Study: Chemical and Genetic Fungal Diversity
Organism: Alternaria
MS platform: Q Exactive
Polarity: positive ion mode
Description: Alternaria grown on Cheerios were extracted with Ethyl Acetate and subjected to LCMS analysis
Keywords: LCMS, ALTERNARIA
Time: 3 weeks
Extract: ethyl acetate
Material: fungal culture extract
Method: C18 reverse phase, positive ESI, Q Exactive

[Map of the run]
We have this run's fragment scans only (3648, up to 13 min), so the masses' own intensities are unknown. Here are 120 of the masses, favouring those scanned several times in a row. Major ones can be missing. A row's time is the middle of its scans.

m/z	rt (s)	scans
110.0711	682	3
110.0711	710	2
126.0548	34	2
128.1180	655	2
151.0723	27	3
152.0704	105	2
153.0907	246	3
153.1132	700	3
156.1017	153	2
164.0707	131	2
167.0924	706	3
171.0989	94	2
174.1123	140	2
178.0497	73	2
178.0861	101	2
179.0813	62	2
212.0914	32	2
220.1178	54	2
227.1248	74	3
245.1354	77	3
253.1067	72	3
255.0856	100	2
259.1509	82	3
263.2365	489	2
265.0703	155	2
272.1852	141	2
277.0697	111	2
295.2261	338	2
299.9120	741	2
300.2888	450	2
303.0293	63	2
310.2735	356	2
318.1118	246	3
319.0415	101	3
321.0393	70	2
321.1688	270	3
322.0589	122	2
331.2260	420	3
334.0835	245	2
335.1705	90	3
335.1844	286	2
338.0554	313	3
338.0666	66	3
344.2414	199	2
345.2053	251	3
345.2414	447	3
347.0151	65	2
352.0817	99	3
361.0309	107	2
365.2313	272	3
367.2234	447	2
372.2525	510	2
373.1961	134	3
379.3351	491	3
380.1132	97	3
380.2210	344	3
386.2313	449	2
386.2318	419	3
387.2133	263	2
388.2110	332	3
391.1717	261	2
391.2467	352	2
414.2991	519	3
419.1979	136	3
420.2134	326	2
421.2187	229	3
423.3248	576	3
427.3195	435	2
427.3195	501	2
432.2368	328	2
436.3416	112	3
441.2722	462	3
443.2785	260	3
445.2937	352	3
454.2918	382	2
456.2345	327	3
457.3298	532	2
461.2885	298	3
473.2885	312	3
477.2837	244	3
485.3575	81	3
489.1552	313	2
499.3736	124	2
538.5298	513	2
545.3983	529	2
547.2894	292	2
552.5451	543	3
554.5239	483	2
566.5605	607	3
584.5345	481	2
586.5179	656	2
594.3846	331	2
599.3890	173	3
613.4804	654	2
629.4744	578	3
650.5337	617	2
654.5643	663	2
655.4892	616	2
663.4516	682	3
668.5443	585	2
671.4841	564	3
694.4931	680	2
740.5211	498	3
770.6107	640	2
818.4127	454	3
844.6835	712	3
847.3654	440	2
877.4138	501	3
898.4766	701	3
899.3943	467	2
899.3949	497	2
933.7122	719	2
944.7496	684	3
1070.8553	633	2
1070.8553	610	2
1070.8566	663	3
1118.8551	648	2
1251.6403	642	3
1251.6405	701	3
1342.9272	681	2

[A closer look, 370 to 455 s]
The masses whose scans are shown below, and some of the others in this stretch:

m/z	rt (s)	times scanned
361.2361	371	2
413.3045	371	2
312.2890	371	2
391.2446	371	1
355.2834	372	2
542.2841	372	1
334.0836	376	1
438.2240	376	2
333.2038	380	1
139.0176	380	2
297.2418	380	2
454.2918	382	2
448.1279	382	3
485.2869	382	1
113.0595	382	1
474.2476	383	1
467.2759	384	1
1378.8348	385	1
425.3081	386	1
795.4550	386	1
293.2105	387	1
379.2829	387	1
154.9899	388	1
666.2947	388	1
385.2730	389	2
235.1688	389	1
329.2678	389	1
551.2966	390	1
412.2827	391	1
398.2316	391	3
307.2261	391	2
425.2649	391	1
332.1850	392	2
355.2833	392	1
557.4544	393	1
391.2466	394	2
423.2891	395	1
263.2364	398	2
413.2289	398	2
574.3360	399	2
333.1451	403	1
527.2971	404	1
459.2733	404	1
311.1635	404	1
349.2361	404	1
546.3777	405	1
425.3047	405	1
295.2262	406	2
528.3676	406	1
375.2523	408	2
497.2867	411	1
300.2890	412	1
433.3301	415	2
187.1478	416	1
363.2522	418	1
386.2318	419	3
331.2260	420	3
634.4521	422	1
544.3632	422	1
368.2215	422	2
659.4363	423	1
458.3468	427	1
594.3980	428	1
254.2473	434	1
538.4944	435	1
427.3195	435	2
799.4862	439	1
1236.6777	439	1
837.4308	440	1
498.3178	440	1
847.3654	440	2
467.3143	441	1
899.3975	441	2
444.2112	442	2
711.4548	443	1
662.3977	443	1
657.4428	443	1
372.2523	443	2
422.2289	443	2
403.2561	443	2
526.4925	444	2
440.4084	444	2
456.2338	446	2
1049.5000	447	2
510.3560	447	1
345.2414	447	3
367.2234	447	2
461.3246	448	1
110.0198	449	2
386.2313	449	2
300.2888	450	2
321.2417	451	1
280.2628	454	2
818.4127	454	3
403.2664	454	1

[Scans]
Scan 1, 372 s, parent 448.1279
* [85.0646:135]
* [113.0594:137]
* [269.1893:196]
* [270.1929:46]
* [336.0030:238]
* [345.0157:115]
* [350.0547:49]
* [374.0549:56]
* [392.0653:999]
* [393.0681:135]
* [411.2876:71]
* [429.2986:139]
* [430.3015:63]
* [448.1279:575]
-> Likely metal adduct ion.

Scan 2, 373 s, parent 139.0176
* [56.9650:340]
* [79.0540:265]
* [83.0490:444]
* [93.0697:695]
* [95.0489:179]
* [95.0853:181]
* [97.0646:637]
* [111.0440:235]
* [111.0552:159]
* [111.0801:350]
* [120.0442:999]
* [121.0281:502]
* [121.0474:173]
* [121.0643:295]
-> Likely calcium adduct ion: CaC4H7N2O+. This scan alone may not settle the call.

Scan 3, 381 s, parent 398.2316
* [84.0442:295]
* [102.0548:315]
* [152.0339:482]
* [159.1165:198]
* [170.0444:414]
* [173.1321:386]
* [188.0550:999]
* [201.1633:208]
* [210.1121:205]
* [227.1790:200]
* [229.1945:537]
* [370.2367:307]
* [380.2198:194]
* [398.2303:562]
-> Likely formula C24H31NO4 ([M+H]+, ion C24H32NO4+). Likely class: Pyrrolines.
Assigned peaks:
  398.2303 = C24H32NO4+ precursor
  380.2198 = C24H30NO3+ (H2O lost)
  370.2367 = C23H32NO3+ (CO lost)
  229.1945 = C17H25+
  227.1790 = C17H23+
  210.1121 = C11H16NO3+
  201.1633 = C15H21+
  173.1321 = C13H17+
  170.0444 = C7H8NO4+
  159.1165 = C12H15+
  152.0339 = C7H6NO3+
  102.0548 = C4H8NO2+
  84.0442 = C4H6NO+
Chance of each structure for C24H31NO4 [M+H]+:
  Altercrasin E, CC=CC1C=C2C=CC3CC(C)CCC3C2(C)C(=O)C12C(=O)NC(C(C)O)C2=O 0.15
  CC=CC=CC1C=CC2CC(C)C=CC2C1(C)C(O)=C1C(=O)NC(C(C)O)C1=O (in silico) 0.10
  none of these 0.75

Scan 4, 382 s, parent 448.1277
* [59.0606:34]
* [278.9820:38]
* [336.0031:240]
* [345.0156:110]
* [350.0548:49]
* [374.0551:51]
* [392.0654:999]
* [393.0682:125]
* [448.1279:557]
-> Likely metal adduct ion.

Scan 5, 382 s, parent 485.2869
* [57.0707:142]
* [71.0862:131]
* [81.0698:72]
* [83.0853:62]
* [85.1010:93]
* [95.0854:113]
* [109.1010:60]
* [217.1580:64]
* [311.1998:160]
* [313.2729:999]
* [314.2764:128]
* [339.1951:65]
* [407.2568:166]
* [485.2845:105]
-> Tentatively the lipid LPG 16:0 (C22H45O9P, [M+H]+).
Assigned peaks:
  485.2845 = C22H46O9P+ precursor
  313.2729 = C19H37O3+
  217.1580 = C15H21O+
  109.1010 = C8H13+
  95.0854 = C7H11+
  85.1010 = C6H13+
  83.0853 = C6H11+
  81.0698 = C6H9+
  71.0862 = C5H11+
  57.0707 = C4H9+

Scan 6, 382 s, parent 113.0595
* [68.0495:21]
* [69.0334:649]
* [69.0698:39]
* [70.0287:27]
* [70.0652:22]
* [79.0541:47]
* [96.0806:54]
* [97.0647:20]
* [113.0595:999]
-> [M+H-H2O]+ of C6H10O3; best candidate, uncertain: (Hydroxyethyl)methacrylate, C=C(C)C(=O)OCCO.
Assigned peaks:
  113.0595 = C6H9O2+ precursor
  69.0698 = C5H9+ (CO2 lost)
  69.0334 = C4H5O+ (C2H4O lost)
Chance of each structure for C6H10O3 [M+H-H2O]+:
  (Hydroxyethyl)methacrylate, C=C(C)C(=O)OCCO 0.67
  none of these 0.33

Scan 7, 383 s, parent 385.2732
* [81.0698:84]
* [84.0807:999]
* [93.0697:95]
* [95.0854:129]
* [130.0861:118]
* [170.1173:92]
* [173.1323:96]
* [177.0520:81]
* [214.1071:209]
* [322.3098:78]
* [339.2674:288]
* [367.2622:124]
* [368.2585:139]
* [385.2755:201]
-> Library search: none. No confident formula. Precursor loses H2O to 367.2622, CH2O2 to 339.2674. Low-mass fragments fit 173.1323 C13H17+, 170.1173 C9H16NO2+, 130.0861 C6H12NO2+, 95.0854 C7H11+, 93.0697 C7H9+, 84.0807 C5H10N+, 81.0698 C6H9+. Often a marker: 84.0807 (lysine or pipecolate immonium); isomers are possible.

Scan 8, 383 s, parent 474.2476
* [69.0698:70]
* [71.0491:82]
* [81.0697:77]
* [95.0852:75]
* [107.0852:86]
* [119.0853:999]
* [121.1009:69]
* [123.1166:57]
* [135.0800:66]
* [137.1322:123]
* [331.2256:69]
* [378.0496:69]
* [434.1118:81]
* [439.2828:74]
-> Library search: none. Formula candidates: C26H36NO7+ 0.68. The first would be C26H32O7 as [M+NH4]+. If C26H36NO7+: fragments: 331.2256 C21H31O3+, 137.1322 C10H17+, 135.0800 C9H11O+, 123.1166 C9H15+, 119.0853 C9H11+, 107.0852 C8H11+, 95.0852 C7H11+, 81.0697 C6H9+, 71.0491 C4H7O+, 69.0698 C5H9+.

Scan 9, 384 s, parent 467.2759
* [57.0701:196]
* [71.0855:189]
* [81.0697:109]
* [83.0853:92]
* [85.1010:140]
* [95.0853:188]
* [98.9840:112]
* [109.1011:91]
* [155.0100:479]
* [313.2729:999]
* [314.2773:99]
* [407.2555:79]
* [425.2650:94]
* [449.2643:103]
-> Appears at about the same time as scan 5, and the two masses fit one molecule, C22H45O9P, as [M+H]+ there and [M+H-H2O]+ here. So this ion is probably C22H44O8P+.
Assigned peaks:
  449.2643 = C22H42O7P+ (H2O lost)
  425.2650 = C20H42O7P+ (C2H2O lost)
  407.2555 = C20H40O6P+ (C2H4O2 lost)
  313.2729 = C19H37O3+
  155.0100 = C3H8O5P+
  109.1011 = C8H13+
  98.9840 = H4O4P+
  95.0853 = C7H11+
  85.1010 = C6H13+
  83.0853 = C6H11+
  81.0697 = C6H9+
  71.0855 = C5H11+
  57.0701 = C4H9+

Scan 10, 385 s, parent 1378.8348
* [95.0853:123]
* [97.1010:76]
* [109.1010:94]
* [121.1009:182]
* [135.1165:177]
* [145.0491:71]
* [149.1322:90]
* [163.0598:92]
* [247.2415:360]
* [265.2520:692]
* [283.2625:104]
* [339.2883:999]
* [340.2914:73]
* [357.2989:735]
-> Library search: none. No confident formula. Low-mass fragments fit 163.0598 C6H11O5+, 149.1322 C11H17+, 145.0491 C6H9O4+, 135.1165 C10H15+, 109.1010 C8H13+, 97.1010 C7H13+, 95.0853 C7H11+.

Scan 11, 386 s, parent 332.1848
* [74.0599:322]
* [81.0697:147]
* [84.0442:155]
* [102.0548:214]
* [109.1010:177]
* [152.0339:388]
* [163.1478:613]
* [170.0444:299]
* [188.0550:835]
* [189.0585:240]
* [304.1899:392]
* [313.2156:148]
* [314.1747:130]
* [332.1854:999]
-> Composition C19H26NO4+; not identified further.
Assigned peaks:
  332.1854 = C19H26NO4+ precursor
  314.1747 = C19H24NO3+ (H2O lost)
  304.1899 = C18H26NO3+ (CO lost)
  170.0444 = C7H8NO4+
  163.1478 = C12H19+
  152.0339 = C7H6NO3+
  109.1010 = C8H13+
  102.0548 = C4H8NO2+
  84.0442 = C4H6NO+
  81.0697 = C6H9+
  74.0599 = C3H8NO+

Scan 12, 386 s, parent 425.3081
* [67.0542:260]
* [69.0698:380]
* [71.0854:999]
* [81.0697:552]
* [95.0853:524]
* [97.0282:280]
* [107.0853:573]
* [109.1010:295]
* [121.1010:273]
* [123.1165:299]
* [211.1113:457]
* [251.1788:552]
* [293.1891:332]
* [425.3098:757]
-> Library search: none. Formula candidates: C25H45O3S+ 0.15. Low-mass fragments fit 123.1165 C9H15+, 109.1010 C8H13+, 107.0853 C8H11+, 97.0282 C5H5O2+, 95.0853 C7H11+, 81.0697 C6H9+, 71.0854 C5H11+, 69.0698 C5H9+, 67.0542 C5H7+.

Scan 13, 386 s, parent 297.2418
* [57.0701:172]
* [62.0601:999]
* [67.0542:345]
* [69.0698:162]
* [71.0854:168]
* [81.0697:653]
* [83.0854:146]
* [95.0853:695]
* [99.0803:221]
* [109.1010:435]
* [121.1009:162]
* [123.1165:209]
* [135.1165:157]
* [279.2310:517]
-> Composition C18H33O3+; not identified further.
Assigned peaks:
  279.2310 = C18H31O2+ (H2O lost)
  135.1165 = C10H15+
  123.1165 = C9H15+
  109.1010 = C8H13+
  99.0803 = C6H11O+
  95.0853 = C7H11+
  83.0854 = C6H11+
  81.0697 = C6H9+
  71.0854 = C5H11+
  69.0698 = C5H9+
  67.0542 = C5H7+
  57.0701 = C4H9+

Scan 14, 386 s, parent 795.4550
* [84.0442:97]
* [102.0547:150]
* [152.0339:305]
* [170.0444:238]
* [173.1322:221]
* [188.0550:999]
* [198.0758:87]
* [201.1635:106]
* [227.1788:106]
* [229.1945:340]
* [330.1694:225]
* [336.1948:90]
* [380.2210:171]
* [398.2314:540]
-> Ion formula probably C48H63N2O8+.
Assigned peaks:
  398.2314 = C24H32NO4+
  380.2210 = C24H30NO3+
  336.1948 = C22H26NO2+
  330.1694 = C19H24NO4+
  229.1945 = C17H25+
  227.1788 = C17H23+
  201.1635 = C15H21+
  198.0758 = C9H12NO4+
  188.0550 = C7H10NO5+
  173.1322 = C13H17+
  170.0444 = C7H8NO4+
  152.0339 = C7H6NO3+
  102.0547 = C4H8NO2+
  84.0442 = C4H6NO+

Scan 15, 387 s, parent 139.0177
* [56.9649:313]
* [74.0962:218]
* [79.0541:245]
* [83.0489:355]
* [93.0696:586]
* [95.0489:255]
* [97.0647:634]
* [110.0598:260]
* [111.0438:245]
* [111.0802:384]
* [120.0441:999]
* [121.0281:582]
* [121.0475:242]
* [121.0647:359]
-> Likely calcium adduct ion: CaC4H7N2O+. This scan alone may not settle the call.

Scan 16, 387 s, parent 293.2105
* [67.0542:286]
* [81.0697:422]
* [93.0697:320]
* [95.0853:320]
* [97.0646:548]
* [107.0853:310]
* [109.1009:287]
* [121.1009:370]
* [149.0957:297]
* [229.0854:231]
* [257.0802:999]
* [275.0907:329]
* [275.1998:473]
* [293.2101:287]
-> Composition C18H29O3+; not identified further.
Assigned peaks:
  293.2101 = C18H29O3+ precursor
  275.1998 = C18H27O2+ (H2O lost)
  149.0957 = C10H13O+
  109.1009 = C8H13+
  107.0853 = C8H11+
  97.0646 = C6H9O+
  95.0853 = C7H11+
  93.0697 = C7H9+
  81.0697 = C6H9+
  67.0542 = C5H7+

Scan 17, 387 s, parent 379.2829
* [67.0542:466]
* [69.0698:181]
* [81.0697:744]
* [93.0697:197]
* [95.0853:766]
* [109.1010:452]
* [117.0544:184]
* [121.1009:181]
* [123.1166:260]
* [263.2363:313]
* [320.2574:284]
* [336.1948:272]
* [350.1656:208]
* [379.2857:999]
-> Ion formula probably C23H39O4+.
Assigned peaks:
  379.2857 = C23H39O4+ precursor
  263.2363 = C18H31O+
  123.1166 = C9H15+
  117.0544 = C5H9O3+
  109.1010 = C8H13+
  95.0853 = C7H11+
  93.0697 = C7H9+
  81.0697 = C6H9+
  69.0698 = C5H9+
  67.0542 = C5H7+

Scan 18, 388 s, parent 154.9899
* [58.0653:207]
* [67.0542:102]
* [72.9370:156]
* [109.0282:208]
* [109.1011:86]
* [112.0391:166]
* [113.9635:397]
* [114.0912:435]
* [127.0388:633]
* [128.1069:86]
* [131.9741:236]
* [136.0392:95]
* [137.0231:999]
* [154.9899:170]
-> Likely iron adduct ion: FeC4H7N2O+. This scan alone may not settle the call.

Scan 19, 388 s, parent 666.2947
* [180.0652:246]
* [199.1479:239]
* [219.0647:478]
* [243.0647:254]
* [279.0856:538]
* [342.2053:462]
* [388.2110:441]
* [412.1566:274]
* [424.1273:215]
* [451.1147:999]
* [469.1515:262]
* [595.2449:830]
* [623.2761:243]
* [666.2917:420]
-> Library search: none. No confident formula.

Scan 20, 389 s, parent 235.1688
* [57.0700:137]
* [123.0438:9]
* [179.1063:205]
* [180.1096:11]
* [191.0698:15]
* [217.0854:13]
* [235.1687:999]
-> [M+H]+ of C15H22O2, probably 3,5-Ditert-butyl-4-hydroxybenzaldehyde, CC(C)(C)c1cc(C=O)cc(C(C)(C)C)c1O.
Assigned peaks:
  235.1687 = C15H23O2+ precursor
  179.1063 = C11H15O2+ from *c1cc(C=O)cc(C(C)(C)C)c1O
  123.0438 = C7H7O2+
  57.0700 = C4H9+ from *C(C)(C)C
Chance of each structure for C15H22O2 [M+H]+:
  3,5-Ditert-butyl-4-hydroxybenzaldehyde, CC(C)(C)c1cc(C=O)cc(C(C)(C)C)c1O 0.88
  3,5-Di-tert-butylsalicylaldehyde, CC(C)(C)c1cc(C=O)c(O)c(C(C)(C)C)c1 0.06
  none of these 0.06

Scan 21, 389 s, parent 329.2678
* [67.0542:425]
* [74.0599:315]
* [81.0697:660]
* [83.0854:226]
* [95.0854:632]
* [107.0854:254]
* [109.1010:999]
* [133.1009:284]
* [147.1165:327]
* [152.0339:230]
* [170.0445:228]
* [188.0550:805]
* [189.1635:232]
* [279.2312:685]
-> Tentatively the lipid FA 19:1;O2 (C19H36O4, [M+H]+).
Assigned peaks:
  279.2312 = C18H31O2+
  147.1165 = C11H15+
  133.1009 = C10H13+
  109.1010 = C8H13+
  107.0854 = C8H11+
  95.0854 = C7H11+
  83.0854 = C6H11+
  81.0697 = C6H9+
  67.0542 = C5H7+

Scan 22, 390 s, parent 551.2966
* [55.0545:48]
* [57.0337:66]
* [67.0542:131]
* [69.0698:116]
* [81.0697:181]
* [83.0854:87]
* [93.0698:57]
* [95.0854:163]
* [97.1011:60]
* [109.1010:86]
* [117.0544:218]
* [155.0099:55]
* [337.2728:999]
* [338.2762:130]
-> Ion formula probably C26H48O10P+.
Assigned peaks:
  337.2728 = C21H37O3+
  155.0099 = C3H8O5P+
  117.0544 = C5H9O3+
  109.1010 = C8H13+
  97.1011 = C7H13+
  95.0854 = C7H11+
  93.0698 = C7H9+
  83.0854 = C6H11+
  81.0697 = C6H9+
  69.0698 = C5H9+
  67.0542 = C5H7+
  57.0337 = C3H5O+
  55.0545 = C4H7+

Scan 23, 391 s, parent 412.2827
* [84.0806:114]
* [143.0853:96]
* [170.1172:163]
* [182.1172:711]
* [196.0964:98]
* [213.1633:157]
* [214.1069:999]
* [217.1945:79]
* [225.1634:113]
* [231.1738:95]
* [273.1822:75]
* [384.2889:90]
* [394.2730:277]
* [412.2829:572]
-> Composition C26H38NO3+; not identified further. Likely class: Prenol lipids.
Assigned peaks:
  412.2829 = C26H38NO3+ precursor
  394.2730 = C26H36NO2+ (H2O lost)
  384.2889 = C25H38NO2+ (CO lost)
  231.1738 = C16H23O+
  225.1634 = C17H21+
  217.1945 = C16H25+
  213.1633 = C16H21+
  196.0964 = C10H14NO3+
  182.1172 = C10H16NO2+
  170.1172 = C9H16NO2+
  143.0853 = C11H11+
  84.0806 = C5H10N+

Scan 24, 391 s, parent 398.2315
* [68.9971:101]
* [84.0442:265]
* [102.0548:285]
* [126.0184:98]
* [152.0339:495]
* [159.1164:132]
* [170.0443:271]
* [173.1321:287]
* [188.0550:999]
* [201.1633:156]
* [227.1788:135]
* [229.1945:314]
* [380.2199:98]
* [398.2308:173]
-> Likely formula C24H31NO4 ([M+H]+, ion C24H32NO4+). Likely class: Pyrrolines.
Assigned peaks:
  398.2308 = C24H32NO4+ precursor
  380.2199 = C24H30NO3+ (H2O lost)
  229.1945 = C17H25+
  227.1788 = C17H23+
  201.1633 = C15H21+
  173.1321 = C13H17+
  170.0443 = C7H8NO4+
  159.1164 = C12H15+
  152.0339 = C7H6NO3+
  126.0184 = C5H4NO3+
  102.0548 = C4H8NO2+
  84.0442 = C4H6NO+
  68.9971 = C3HO2+
Chance of each structure for C24H31NO4 [M+H]+:
  Altercrasin E, CC=CC1C=C2C=CC3CC(C)CCC3C2(C)C(=O)C12C(=O)NC(C(C)O)C2=O 0.15
  CC=CC=CC1C=CC2CC(C)C=CC2C1(C)C(O)=C1C(=O)NC(C(C)O)C1=O (in silico) 0.10
  none of these 0.75

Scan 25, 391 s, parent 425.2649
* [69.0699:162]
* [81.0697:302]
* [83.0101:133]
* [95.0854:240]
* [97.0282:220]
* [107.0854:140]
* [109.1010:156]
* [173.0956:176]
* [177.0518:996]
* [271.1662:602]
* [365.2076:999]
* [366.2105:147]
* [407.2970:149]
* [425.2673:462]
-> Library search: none. Formula candidates: C25H38NaO4+ 0.08. Low-mass fragments fit 109.1010 C8H13+, 107.0854 C8H11+, 97.0282 C5H5O2+, 95.0854 C7H11+, 81.0697 C6H9+, 69.0699 C5H9+.

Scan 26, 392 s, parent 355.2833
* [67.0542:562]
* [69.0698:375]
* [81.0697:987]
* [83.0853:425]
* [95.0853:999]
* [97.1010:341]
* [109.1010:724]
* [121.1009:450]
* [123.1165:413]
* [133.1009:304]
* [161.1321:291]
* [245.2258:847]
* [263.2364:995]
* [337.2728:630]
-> Likely formula C21H38O4 ([M+H]+, ion C21H39O4+).
Assigned peaks:
  337.2728 = C21H37O3+ (H2O lost)
  263.2364 = C18H31O+ (C3H8O3 lost)
  245.2258 = C18H29+
  161.1321 = C12H17+
  133.1009 = C10H13+
  123.1165 = C9H15+
  109.1010 = C8H13+
  97.1010 = C7H13+
  95.0853 = C7H11+
  83.0853 = C6H11+
  81.0697 = C6H9+
  69.0698 = C5H9+
  67.0542 = C5H7+

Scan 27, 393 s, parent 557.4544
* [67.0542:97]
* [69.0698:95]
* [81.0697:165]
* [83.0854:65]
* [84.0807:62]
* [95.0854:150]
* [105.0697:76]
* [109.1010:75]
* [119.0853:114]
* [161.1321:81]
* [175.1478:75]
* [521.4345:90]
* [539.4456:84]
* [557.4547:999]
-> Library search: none. No confident formula. Precursor loses H2O to 539.4456, 2 H2O to 521.4345. Low-mass fragments fit 161.1321 C12H17+, 119.0853 C9H11+, 109.1010 C8H13+, 105.0697 C8H9+, 95.0854 C7H11+, 84.0807 C5H10N+, 83.0854 C6H11+, 81.0697 C6H9+, 69.0698 C5H9+, 67.0542 C5H7+. Often a marker: 84.0807 (lysine or pipecolate immonium); isomers are possible.

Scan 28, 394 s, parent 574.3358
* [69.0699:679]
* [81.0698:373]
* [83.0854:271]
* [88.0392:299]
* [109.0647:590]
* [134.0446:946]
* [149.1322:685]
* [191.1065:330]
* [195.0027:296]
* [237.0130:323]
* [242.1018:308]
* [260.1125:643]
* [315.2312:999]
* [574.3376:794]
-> Composition C32H48NO8+; not identified further.
Assigned peaks:
  574.3376 = C32H48NO8+ precursor
  315.2312 = C21H31O2+
  260.1125 = C11H18NO6+
  242.1018 = C11H16NO5+
  191.1065 = C12H15O2+
  149.1322 = C11H17+
  134.0446 = C4H8NO4+
  109.0647 = C7H9O+
  88.0392 = C3H6NO2+
  83.0854 = C6H11+
  81.0698 = C6H9+
  69.0699 = C5H9+

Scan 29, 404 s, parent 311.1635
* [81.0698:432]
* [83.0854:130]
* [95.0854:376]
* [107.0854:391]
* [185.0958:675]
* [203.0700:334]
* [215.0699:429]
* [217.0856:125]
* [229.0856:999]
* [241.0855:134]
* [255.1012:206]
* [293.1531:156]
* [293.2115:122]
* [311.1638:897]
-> Composition C20H23O3+; not identified further.
Assigned peaks:
  311.1638 = C20H23O3+ precursor
  293.1531 = C20H21O2+ (H2O lost)
  255.1012 = C16H15O3+ (C4H8 lost)
  241.0855 = C15H13O3+ (C5H10 lost)
  229.0856 = C14H13O3+ (C6H10 lost)
  217.0856 = C13H13O3+ (C7H10 lost)
  215.0699 = C13H11O3+ (C7H12 lost)
  203.0700 = C12H11O3+
  185.0958 = C13H13O+
  107.0854 = C8H11+
  95.0854 = C7H11+
  83.0854 = C6H11+
  81.0698 = C6H9+

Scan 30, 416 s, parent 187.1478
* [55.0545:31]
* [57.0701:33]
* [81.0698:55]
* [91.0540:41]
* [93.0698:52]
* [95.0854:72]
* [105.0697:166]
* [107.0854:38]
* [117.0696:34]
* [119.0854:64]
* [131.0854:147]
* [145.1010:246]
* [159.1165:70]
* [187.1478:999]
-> Composition C14H19+; not identified further. Possibly formed in the source.
Assigned peaks:
  187.1478 = C14H19+ precursor
  159.1165 = C12H15+ (C2H4 lost)
  145.1010 = C11H13+ (C3H6 lost)
  131.0854 = C10H11+ (C4H8 lost)
  119.0854 = C9H11+ (C5H8 lost)
  117.0696 = C9H9+ (C5H10 lost)
  107.0854 = C8H11+ (C6H8 lost)
  105.0697 = C8H9+ (C6H10 lost)
  95.0854 = C7H11+ (C7H8 lost)
  93.0698 = C7H9+ (C7H10 lost)
  91.0540 = C7H7+ (C7H12 lost)
  81.0698 = C6H9+
  57.0701 = C4H9+
  55.0545 = C4H7+

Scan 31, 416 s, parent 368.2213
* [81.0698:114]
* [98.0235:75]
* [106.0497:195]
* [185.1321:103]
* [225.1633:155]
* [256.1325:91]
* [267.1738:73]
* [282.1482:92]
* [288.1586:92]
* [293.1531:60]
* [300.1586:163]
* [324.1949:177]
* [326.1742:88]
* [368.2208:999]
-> Composition C23H30NO3+; not identified further.
Assigned peaks:
  368.2208 = C23H30NO3+ precursor
  326.1742 = C20H24NO3+ (C3H6 lost)
  324.1949 = C21H26NO2+ (C2H4O lost)
  300.1586 = C18H22NO3+ (C5H8 lost)
  293.1531 = C20H21O2+ (C3H9NO lost)
  288.1586 = C17H22NO3+ (C6H8 lost)
  282.1482 = C18H20NO2+ (C5H10O lost)
  267.1738 = C19H23O+
  256.1325 = C16H18NO2+
  225.1633 = C17H21+
  185.1321 = C14H17+
  106.0497 = C3H8NO3+
  98.0235 = C4H4NO2+
  81.0698 = C6H9+

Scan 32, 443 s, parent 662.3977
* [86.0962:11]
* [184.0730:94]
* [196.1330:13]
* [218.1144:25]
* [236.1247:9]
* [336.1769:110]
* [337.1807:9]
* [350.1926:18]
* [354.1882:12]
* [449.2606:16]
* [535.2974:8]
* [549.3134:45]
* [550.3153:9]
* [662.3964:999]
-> Level 3: C33H57N3O9 | [M+Na]+ | Enniatin B or isomer | CC(C)C1OC(=O)C(C(C)C)N(C)C(=O)C(C(C)C)OC(=O)C(C(C)C)N(C)C(=O)C(C(C)C)OC(=O)C(C(C)C)N(C)C1=O. (Organic acids and derivatives > Peptidomimetics).
Assigned peaks:
  662.3964 = C33H57N3NaO9+ precursor
  549.3134 = C27H46N2NaO8+
  449.2606 = C22H38N2NaO6+
  354.1882 = C16H29NNaO6+
  236.1247 = C11H19NNaO3+
  218.1144 = C11H17NNaO2+
  196.1330 = C11H18NO2+
  86.0962 = C5H12N+

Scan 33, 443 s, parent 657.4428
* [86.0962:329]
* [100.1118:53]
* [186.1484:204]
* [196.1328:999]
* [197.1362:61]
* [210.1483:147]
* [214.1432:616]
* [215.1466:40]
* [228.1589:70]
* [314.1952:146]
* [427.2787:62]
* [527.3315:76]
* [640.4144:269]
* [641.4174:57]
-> Elutes with scan 32, and the two masses fit one molecule, C33H57N3O9, as [M+Na]+ there and [M+NH4]+ here. Enniatin B, C33H57N3O9, [M+NH4]+, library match (level 2). SMILES CC(C)C1OC(=O)C(C(C)C)N(C)C(=O)C(C(C)C)OC(=O)C(C(C)C)N(C)C(=O)C(C(C)C)OC(=O)C(C(C)C)N(C)C1=O. Belongs to Organic acids and derivatives / Peptidomimetics.
Assigned peaks:
  640.4144 = C33H58N3O9+ (NH3 lost)
  527.3315 = C27H47N2O8+
  427.2787 = C22H39N2O6+
  314.1952 = C16H28NO5+
  228.1589 = C12H22NO3+
  214.1432 = C11H20NO3+
  210.1483 = C12H20NO2+
  196.1328 = C11H18NO2+
  186.1484 = C10H20NO2+
  100.1118 = C6H14N+
  86.0962 = C5H12N+

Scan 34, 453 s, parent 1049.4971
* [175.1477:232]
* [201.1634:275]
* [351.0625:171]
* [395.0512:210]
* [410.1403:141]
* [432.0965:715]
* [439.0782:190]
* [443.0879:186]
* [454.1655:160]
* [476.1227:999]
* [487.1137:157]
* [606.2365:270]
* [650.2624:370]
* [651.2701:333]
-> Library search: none. No confident formula.

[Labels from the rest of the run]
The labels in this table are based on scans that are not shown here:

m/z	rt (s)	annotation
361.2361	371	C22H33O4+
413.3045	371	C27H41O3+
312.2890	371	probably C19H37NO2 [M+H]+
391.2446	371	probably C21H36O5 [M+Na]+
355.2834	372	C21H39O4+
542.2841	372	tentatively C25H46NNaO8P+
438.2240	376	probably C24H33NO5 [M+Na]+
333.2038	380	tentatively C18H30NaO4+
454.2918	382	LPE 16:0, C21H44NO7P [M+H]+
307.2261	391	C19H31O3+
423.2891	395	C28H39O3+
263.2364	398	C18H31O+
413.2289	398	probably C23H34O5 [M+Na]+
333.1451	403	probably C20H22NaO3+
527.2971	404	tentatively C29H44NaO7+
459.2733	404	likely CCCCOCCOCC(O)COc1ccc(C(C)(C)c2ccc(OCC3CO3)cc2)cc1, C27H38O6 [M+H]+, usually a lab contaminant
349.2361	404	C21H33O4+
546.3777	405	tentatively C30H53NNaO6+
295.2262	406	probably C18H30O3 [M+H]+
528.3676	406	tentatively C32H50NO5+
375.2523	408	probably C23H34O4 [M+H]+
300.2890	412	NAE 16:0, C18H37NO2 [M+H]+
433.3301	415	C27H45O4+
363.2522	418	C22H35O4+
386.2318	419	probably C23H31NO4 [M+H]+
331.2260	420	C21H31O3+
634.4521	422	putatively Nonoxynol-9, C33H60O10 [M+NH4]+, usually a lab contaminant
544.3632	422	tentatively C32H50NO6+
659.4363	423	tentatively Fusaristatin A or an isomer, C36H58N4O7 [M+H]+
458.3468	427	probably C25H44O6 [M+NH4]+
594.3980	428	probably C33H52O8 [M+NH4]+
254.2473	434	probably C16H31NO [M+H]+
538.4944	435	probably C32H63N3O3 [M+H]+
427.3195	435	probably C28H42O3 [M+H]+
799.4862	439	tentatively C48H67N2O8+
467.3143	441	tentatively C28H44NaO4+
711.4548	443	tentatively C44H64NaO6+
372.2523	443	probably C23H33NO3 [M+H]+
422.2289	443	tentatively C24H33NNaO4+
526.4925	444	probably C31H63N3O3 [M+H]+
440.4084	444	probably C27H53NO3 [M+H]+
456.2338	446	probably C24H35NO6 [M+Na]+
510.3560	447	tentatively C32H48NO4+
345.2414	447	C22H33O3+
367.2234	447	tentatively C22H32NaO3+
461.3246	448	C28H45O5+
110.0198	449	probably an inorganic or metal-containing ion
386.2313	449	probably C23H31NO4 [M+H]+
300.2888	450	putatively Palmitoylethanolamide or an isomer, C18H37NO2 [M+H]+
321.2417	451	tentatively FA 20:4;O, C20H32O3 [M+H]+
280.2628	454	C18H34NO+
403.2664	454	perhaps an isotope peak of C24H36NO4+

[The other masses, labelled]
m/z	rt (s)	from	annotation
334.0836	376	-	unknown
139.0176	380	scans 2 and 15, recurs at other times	probably a calcium adduct ion (perhaps background, or a peak's tail)
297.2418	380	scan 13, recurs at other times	C18H33O3+ (perhaps background, or a peak's tail)
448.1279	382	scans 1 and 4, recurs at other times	probably a metal adduct ion (perhaps background, or a peak's tail)
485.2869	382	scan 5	tentatively LPG 16:0, C22H45O9P [M+H]+
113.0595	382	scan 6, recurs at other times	tentatively (Hydroxyethyl)methacrylate, C6H10O3 [M+H-H2O]+, usually a lab contaminant (perhaps background, or a peak's tail)
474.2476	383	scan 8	unknown
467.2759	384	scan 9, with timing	probably [M+H-H2O]+ of the molecule that gives 485.2869 (tentatively LPG 16:0)
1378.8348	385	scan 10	unknown
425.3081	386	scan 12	unknown
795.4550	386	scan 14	tentatively C48H63N2O8+
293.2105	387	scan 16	C18H29O3+
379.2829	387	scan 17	tentatively C23H39O4+
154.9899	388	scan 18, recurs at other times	probably an iron adduct ion (perhaps background, or a peak's tail)
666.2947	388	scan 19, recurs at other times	unknown (perhaps background, or a peak's tail)
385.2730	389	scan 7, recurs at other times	unknown (perhaps background, or a peak's tail)
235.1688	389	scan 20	likely 3,5-Ditert-butyl-4-hydroxybenzaldehyde, C15H22O2 [M+H]+, usually a lab contaminant
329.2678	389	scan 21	tentatively FA 19:1;O2, C19H36O4 [M+H]+
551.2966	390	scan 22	tentatively C26H48O10P+
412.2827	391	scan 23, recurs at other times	C26H38NO3+ (perhaps background, or a peak's tail)
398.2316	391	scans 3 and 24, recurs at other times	probably C24H31NO4 [M+H]+ (perhaps background, or a peak's tail)
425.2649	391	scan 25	unknown
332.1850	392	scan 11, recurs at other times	C19H26NO4+ (perhaps background, or a peak's tail)
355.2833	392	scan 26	probably C21H38O4 [M+H]+
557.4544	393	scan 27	unknown
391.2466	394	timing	probably [M+H]+ of the molecule that gives 413.2289 (C23H34O5)
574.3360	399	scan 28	C32H48NO8+
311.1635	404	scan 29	C20H23O3+
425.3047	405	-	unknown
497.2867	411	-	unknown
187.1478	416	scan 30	C14H19+
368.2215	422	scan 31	C23H30NO3+
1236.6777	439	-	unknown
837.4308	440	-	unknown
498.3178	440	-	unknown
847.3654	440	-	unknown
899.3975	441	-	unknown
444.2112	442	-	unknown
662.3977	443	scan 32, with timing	probably [M+Na]+ of the molecule that gives 657.4428 (putatively Enniatin B)
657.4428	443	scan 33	putatively Enniatin B, C33H57N3O9 [M+NH4]+
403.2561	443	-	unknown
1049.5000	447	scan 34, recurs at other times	unknown (perhaps background, or a peak's tail)
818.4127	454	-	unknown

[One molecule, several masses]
- At 382 s, 2 masses probably come from one molecule, tentatively LPG 16:0 (C22H45O9P): 485.2869 [M+H]+ and 467.2759 [M+H-H2O]+.
- At 398 s, 2 masses probably come from one molecule, C23H34O5: 413.2289 [M+Na]+ and 391.2466 [M+H]+.
- At 443 s, 2 masses probably come from one molecule, putatively Enniatin B (C33H57N3O9): 657.4428 [M+NH4]+ and 662.3977 [M+Na]+.